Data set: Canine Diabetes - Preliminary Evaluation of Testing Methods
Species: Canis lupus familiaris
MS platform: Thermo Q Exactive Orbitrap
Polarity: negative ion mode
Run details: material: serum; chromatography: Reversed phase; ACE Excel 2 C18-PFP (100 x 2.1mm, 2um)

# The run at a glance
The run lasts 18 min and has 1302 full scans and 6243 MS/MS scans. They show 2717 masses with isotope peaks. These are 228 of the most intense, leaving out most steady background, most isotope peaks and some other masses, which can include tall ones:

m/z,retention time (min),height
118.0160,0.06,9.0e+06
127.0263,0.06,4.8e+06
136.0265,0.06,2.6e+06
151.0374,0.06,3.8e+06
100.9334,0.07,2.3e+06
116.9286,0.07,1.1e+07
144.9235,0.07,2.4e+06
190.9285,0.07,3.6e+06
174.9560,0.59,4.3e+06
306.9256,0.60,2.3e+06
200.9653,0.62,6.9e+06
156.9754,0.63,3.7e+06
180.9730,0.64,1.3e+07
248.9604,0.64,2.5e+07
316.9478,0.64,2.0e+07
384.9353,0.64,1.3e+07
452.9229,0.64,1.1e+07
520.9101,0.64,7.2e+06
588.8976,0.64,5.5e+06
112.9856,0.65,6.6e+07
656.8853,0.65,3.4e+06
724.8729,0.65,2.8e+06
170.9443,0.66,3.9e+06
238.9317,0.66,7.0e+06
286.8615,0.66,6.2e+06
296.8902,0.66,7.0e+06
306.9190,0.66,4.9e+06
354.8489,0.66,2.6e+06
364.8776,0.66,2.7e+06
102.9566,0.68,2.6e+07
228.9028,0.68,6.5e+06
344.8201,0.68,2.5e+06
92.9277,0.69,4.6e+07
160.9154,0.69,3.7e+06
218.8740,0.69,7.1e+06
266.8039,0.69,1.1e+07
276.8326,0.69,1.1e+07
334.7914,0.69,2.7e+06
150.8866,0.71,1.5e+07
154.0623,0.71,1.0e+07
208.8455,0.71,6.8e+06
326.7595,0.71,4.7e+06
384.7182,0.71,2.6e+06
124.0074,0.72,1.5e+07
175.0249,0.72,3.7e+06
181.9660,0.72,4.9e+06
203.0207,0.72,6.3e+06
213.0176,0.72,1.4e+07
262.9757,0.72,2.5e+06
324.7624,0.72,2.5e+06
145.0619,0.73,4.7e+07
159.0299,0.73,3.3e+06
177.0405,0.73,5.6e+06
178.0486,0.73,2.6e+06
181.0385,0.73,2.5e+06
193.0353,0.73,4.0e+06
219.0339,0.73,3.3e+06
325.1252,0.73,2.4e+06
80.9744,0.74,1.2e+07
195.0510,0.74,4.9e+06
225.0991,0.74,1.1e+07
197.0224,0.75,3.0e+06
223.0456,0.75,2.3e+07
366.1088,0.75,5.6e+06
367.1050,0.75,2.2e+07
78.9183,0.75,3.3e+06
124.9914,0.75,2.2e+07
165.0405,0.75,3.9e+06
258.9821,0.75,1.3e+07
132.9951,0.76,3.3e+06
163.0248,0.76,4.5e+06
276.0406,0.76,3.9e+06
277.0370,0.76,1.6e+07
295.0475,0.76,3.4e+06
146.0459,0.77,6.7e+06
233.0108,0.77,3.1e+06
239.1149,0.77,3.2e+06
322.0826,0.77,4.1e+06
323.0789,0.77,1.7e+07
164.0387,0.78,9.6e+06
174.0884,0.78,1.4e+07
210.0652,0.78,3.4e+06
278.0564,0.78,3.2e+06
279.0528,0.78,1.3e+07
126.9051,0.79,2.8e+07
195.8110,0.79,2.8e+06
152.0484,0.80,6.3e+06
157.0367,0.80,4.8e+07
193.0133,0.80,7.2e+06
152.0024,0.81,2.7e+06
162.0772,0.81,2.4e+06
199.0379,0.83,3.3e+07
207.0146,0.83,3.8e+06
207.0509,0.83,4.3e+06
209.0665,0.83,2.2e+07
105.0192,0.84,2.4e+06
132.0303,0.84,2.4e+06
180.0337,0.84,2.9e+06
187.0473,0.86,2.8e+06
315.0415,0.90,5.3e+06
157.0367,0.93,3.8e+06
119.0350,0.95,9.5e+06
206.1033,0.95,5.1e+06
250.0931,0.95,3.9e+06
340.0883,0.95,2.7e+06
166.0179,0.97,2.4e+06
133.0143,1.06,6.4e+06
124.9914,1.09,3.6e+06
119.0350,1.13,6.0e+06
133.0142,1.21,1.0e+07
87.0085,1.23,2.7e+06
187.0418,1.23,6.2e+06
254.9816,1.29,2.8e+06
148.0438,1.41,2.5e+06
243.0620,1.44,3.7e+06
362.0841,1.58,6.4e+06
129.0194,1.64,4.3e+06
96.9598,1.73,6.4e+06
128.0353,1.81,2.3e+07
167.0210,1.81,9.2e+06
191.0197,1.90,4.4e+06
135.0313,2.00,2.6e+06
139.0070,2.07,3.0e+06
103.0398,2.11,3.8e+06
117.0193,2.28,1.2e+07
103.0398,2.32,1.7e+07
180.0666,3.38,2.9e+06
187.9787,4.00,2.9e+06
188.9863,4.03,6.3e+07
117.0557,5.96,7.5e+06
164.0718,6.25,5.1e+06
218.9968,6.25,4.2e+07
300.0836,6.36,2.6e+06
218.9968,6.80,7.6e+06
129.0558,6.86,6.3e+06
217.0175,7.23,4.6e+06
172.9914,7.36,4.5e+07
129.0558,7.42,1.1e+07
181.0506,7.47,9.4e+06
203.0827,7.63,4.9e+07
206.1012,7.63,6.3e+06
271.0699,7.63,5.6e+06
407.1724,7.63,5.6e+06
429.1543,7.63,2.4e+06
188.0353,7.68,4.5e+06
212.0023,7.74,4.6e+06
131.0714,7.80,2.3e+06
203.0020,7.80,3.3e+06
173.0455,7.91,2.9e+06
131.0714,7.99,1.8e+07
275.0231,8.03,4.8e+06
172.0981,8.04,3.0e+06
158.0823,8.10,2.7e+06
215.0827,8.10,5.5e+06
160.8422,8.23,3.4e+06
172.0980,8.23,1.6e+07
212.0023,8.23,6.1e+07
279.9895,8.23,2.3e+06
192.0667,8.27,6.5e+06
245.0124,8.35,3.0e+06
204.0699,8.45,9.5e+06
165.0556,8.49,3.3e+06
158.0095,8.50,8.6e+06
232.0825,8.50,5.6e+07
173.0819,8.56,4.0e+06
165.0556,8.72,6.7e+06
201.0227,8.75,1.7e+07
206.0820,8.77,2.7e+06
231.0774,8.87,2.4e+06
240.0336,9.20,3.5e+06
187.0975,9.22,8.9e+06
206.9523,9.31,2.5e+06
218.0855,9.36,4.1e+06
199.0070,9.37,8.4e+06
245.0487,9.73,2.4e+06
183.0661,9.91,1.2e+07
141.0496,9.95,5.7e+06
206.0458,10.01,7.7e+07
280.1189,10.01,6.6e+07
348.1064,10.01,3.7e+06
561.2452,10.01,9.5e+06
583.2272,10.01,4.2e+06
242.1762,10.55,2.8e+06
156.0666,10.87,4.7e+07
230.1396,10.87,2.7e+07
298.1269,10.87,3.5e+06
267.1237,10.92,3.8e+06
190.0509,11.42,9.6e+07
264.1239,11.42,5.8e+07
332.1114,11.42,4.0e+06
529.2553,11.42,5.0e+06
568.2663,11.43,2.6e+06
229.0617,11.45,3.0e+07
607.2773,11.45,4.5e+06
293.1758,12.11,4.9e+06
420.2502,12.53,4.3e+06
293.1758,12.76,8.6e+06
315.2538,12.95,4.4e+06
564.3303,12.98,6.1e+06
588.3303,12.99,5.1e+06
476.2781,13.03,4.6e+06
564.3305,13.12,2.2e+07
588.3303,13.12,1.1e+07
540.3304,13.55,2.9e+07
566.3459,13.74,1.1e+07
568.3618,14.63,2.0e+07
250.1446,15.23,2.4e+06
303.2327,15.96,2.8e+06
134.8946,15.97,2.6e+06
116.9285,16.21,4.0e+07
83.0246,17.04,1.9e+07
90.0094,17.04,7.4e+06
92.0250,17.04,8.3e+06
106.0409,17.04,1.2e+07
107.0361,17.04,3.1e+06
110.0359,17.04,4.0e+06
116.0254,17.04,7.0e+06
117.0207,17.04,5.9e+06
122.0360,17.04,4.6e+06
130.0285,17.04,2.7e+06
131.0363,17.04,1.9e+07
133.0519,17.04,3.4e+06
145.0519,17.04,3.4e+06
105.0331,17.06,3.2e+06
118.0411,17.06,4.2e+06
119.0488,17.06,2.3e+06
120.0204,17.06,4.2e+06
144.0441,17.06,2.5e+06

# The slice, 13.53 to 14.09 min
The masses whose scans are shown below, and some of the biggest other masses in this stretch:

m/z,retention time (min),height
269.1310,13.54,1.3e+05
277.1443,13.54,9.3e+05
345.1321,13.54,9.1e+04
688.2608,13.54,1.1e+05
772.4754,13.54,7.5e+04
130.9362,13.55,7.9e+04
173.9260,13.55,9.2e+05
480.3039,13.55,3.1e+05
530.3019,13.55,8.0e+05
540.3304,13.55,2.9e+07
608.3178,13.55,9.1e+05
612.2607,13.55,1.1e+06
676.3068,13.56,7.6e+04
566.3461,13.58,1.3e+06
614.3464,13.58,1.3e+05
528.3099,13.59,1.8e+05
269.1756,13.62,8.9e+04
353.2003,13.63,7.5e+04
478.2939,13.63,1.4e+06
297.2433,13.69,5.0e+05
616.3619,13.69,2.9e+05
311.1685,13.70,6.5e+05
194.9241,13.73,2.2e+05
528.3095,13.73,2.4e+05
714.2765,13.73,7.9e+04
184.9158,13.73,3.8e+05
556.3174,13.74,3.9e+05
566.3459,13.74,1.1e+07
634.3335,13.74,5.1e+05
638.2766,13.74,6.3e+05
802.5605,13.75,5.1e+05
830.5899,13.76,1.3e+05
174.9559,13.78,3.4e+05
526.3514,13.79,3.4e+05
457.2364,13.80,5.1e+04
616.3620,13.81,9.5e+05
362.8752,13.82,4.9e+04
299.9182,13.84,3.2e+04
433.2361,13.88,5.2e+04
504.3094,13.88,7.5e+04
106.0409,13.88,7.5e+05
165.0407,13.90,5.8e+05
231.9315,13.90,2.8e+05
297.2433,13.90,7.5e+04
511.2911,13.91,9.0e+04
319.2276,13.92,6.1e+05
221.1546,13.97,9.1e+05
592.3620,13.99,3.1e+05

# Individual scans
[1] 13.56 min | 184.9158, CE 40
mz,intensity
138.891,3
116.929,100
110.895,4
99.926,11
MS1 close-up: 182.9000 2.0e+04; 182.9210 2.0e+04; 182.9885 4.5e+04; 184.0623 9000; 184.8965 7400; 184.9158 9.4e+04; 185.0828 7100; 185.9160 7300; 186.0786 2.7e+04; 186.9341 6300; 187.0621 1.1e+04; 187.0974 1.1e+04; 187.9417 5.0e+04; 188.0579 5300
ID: Reads as inorganic or metal-containing ion. Confidence 0.80.

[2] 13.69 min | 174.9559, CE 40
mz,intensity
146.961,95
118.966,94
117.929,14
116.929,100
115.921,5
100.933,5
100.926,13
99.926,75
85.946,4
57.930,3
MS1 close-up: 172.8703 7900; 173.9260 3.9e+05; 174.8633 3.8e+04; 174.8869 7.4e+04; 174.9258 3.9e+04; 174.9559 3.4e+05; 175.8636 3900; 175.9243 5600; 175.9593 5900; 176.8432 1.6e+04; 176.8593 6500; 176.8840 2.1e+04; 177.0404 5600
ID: Reads as inorganic or metal-containing ion. Confidence 0.80.

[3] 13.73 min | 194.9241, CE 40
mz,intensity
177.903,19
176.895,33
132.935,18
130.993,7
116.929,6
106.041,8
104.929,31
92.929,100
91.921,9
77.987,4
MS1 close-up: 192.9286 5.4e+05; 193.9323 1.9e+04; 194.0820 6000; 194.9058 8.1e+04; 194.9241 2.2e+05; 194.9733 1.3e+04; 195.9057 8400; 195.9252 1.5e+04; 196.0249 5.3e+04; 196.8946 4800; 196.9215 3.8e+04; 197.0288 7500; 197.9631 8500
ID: Reads as inorganic or metal-containing ion. Confidence 0.80.

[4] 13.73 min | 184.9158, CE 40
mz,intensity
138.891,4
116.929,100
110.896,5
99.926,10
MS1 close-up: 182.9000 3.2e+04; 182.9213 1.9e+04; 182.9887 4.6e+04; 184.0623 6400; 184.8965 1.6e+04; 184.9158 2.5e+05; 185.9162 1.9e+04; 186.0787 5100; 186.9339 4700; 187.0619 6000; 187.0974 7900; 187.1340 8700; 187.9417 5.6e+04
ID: Reads as inorganic or metal-containing ion. Confidence 0.80.

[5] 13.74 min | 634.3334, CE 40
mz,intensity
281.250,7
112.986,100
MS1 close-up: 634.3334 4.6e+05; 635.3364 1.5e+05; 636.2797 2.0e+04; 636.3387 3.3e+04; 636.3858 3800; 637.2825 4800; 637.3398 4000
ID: The ion is C28H54NNaO11P-. Another ion of the same compound would help confirm this. Confidence 0.98.
Assigned peaks:
112.986 C2H2NaO4-
281.250 C18H33O2-

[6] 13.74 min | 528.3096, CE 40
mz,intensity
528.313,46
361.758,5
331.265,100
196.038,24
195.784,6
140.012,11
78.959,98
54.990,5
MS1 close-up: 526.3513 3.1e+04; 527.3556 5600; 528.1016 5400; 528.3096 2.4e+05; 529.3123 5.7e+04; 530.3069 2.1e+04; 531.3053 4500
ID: Lipid: LPE 22:4 (C27H48NO7P, [M-H]-). Double-bond position and branching are not determined.
Assigned peaks:
78.959 O3P-
140.012 C2H7NO4P-
196.038 C5H11NO5P-
331.265 C22H35O2- (loss of C5H12NO5P)
528.313 precursor

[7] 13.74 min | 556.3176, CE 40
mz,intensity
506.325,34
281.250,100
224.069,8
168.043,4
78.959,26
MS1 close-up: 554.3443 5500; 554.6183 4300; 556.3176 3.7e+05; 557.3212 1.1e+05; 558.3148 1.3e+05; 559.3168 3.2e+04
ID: A weak lead: LPC 18:1, C26H52NO7P, [M+Cl]-. Confidence 0.57.
Assigned peaks:
281.250 C18H33O2-

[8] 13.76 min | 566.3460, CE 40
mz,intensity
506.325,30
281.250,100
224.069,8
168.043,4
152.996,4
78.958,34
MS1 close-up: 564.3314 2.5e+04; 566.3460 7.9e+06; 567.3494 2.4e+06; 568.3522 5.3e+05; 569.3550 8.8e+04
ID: Appears at about the same time as scan 7, and together they fit one molecule, C26H52NO7P, as [M+Cl]- there and [M+HCOO]- here. [M+HCOO]- of LPC 18:1, C26H52NO7P (rule-based lipid annotation).
Assigned peaks:
78.958 O3P-
152.996 C3H6O5P-
168.043 C4H11NO4P-
224.069 C7H15NO5P-
281.250 C18H33O2-
506.325 C25H49NO7P- (loss of C2H4O2)

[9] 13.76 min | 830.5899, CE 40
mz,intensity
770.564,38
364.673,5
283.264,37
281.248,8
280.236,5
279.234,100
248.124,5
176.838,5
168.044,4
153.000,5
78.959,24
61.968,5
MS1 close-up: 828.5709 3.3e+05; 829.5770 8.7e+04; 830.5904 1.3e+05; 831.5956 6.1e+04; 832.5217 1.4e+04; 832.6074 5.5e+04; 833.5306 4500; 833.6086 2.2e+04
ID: C45H85NO10P-; most likely C44H84NO8P as [M+HCOO]-. No structure assigned. Confidence 0.99.
Assigned peaks:
78.959 O3P-
279.234 C18H31O2-
283.264 C18H35O2-

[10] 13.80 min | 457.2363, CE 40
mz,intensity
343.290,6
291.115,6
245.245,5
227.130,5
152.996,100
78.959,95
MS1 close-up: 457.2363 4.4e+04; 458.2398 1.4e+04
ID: A weak lead: LPA 20:4, C23H39O7P, [M-H]-. Confidence 0.51.
Assigned peaks:
78.959 O3P-
152.996 C3H6O5P-

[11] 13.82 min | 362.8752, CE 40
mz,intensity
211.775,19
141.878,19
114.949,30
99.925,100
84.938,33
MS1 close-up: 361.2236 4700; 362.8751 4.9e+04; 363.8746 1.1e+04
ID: Reads as inorganic or metal-containing ion. Confidence 0.65.

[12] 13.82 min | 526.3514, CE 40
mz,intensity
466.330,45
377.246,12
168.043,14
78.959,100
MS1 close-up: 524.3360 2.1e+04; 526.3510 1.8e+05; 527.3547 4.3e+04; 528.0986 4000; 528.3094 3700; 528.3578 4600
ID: A weak lead: LPC O-16:0, C24H52NO6P, [M+HCOO]-. Confidence 0.56.
Assigned peaks:
78.959 O3P-
168.043 C4H11NO4P-
377.246 C19H38O5P- (loss of C6H15NO3)
466.330 C23H49NO6P- (loss of C2H4O2)

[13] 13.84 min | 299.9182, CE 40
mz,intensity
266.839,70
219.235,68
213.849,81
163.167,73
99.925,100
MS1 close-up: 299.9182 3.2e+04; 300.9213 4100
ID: Reads as inorganic or metal-containing ion. Confidence 0.65.

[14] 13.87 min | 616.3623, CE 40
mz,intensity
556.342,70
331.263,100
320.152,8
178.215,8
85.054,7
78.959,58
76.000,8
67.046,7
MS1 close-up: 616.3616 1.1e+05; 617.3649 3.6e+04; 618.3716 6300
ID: Level 3: LPC 22:4 | C30H54NO7P | [M+HCOO]-. The chain is known only by its carbons and double bonds.
Assigned peaks:
78.959 O3P-
556.342 C29H51NO7P- (loss of C2H4O2)

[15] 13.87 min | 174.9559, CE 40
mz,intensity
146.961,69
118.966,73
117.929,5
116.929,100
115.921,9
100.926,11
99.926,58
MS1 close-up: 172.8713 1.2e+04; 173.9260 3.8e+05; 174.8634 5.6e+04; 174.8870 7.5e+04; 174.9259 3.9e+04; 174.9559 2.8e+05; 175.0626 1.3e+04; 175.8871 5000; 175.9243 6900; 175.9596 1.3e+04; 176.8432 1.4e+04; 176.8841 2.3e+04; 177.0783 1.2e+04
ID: Reads as inorganic or metal-containing ion. Confidence 0.80.

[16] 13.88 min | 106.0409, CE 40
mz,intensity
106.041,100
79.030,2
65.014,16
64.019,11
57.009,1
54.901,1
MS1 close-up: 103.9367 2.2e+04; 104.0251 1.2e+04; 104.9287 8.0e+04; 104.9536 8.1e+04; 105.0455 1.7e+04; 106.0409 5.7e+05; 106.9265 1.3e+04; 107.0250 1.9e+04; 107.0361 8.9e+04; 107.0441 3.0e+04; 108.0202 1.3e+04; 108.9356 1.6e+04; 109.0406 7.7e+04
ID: C5H4N3-; most likely C5H5N3 as [M-H]-. No structure assigned. Confidence 0.98.
Assigned peaks:
64.019 C4H2N- (loss of CH2N2)
65.014 C3HN2- (loss of C2H3N)
79.030 C4H3N2- (loss of HCN)
106.041 precursor
Ranked candidates for C5H5N3 [M-H]-:
2-(1-aminoethylidene)propanedinitrile, CC(N)=C(C#N)C#N (6%)
CC(CC#N)=NC#N (in silico) (5%)
none of these (89%)

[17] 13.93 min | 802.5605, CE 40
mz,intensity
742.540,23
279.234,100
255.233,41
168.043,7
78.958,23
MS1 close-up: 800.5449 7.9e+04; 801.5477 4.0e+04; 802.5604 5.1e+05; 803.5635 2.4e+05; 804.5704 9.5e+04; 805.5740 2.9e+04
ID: [M+HCOO]- of PC 16:0_18:2, C42H80NO8P (rule-based lipid annotation). Double-bond positions are not determined.
Assigned peaks:
78.958 O3P-
168.043 C4H11NO4P-
255.233 C16H31O2-
279.234 C18H31O2-
742.540 C41H77NO8P- (loss of C2H4O2)

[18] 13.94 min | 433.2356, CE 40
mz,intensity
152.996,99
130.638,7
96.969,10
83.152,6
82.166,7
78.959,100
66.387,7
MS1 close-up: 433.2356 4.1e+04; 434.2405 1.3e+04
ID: C21H38O7P-; most likely C21H39O7P as [M-H]-. No structure assigned. Confidence 1.00. Class: Glycerophospholipids.
Assigned peaks:
78.959 O3P-
96.969 H2O4P-
152.996 C3H6O5P-

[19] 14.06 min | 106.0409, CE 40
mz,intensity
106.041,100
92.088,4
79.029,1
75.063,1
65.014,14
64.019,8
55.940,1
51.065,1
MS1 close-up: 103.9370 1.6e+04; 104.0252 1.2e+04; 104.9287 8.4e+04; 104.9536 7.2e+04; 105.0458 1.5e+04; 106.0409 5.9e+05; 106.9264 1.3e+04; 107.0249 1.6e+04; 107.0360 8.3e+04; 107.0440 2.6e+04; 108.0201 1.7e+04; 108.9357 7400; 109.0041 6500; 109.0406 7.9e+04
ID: C5H4N3-; most likely C5H5N3 as [M-H]-. No structure assigned. Confidence 0.98.
Assigned peaks:
64.019 C4H2N- (loss of CH2N2)
65.014 C3HN2- (loss of C2H3N)
79.029 C4H3N2- (loss of HCN)
106.041 precursor
Ranked candidates for C5H5N3 [M-H]-:
2-(1-aminoethylidene)propanedinitrile, CC(N)=C(C#N)C#N (6%)
CC(CC#N)=NC#N (in silico) (5%)
none of these (89%)

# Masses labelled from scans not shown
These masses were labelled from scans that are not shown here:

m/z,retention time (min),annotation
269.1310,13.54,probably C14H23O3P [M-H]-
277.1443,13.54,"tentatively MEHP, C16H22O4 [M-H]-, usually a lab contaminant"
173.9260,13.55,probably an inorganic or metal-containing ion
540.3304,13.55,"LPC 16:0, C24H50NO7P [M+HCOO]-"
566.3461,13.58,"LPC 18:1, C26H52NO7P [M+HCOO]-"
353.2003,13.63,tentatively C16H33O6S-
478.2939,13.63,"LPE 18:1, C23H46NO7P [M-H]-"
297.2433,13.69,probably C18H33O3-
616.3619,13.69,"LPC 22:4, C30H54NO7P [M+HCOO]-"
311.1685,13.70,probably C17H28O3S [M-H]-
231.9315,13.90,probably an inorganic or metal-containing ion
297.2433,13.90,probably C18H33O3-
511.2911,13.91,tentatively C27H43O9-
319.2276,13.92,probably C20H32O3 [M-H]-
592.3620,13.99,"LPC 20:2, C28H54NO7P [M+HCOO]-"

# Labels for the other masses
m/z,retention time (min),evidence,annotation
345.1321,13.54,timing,"probably [M-H+HCOONa]- of the molecule that gives 277.1443 (tentatively MEHP), usually a lab contaminant"
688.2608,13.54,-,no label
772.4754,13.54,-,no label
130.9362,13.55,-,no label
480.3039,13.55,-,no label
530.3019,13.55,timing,probably [M+Cl]- of the molecule that gives 540.3304 (LPC 16:0)
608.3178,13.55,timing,probably [M+HCOO+HCOONa]- of the molecule that gives 540.3304 (LPC 16:0)
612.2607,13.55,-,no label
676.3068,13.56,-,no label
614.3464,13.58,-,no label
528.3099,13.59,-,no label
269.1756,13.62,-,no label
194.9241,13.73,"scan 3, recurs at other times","probably an inorganic or metal-containing ion (perhaps background, or a peak's tail)"
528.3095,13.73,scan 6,"LPE 22:4, C27H48NO7P [M-H]-"
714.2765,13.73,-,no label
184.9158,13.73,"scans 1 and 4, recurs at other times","probably an inorganic or metal-containing ion (perhaps background, or a peak's tail)"
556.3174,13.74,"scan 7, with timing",probably [M+Cl]- of the molecule that gives 566.3459 (LPC 18:1)
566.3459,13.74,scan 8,"LPC 18:1, C26H52NO7P [M+HCOO]-"
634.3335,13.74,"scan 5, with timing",probably [M+HCOO+HCOONa]- of the molecule that gives 566.3459 (LPC 18:1)
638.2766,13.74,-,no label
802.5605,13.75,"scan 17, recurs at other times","PC 16:0_18:2, C42H80NO8P [M+HCOO]- (perhaps background, or a peak's tail)"
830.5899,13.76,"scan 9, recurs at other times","probably C44H84NO8P [M+HCOO]- (perhaps background, or a peak's tail)"
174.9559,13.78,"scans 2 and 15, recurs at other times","probably an inorganic or metal-containing ion (perhaps background, or a peak's tail)"
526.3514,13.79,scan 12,"tentatively LPC O-16:0, C24H52NO6P [M+HCOO]-"
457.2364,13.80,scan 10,"tentatively LPA 20:4, C23H39O7P [M-H]-"
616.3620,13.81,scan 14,"LPC 22:4, C30H54NO7P [M+HCOO]-"
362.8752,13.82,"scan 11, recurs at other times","probably an inorganic or metal-containing ion (perhaps background, or a peak's tail)"
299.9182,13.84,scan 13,probably an inorganic or metal-containing ion
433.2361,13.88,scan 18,probably C21H39O7P [M-H]-
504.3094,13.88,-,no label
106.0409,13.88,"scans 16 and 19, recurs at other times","probably C5H5N3 [M-H]- (perhaps background, or a peak's tail)"
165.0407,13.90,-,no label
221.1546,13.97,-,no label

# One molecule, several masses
- At 13.54 min, 2 masses probably come from one molecule, tentatively MEHP (C16H22O4), usually a lab contaminant: 277.1443 [M-H]- and 345.1321 [M-H+HCOONa]-.
- At 13.55 min, 3 masses probably come from one molecule, LPC 16:0 (C24H50NO7P): 540.3304 [M+HCOO]-, 530.3019 [M+Cl]- and 608.3178 [M+HCOO+HCOONa]-.
- At 13.74 min, 3 masses probably come from one molecule, LPC 18:1 (C26H52NO7P): 566.3459 [M+HCOO]-, 556.3174 [M+Cl]- and 634.3335 [M+HCOO+HCOONa]-.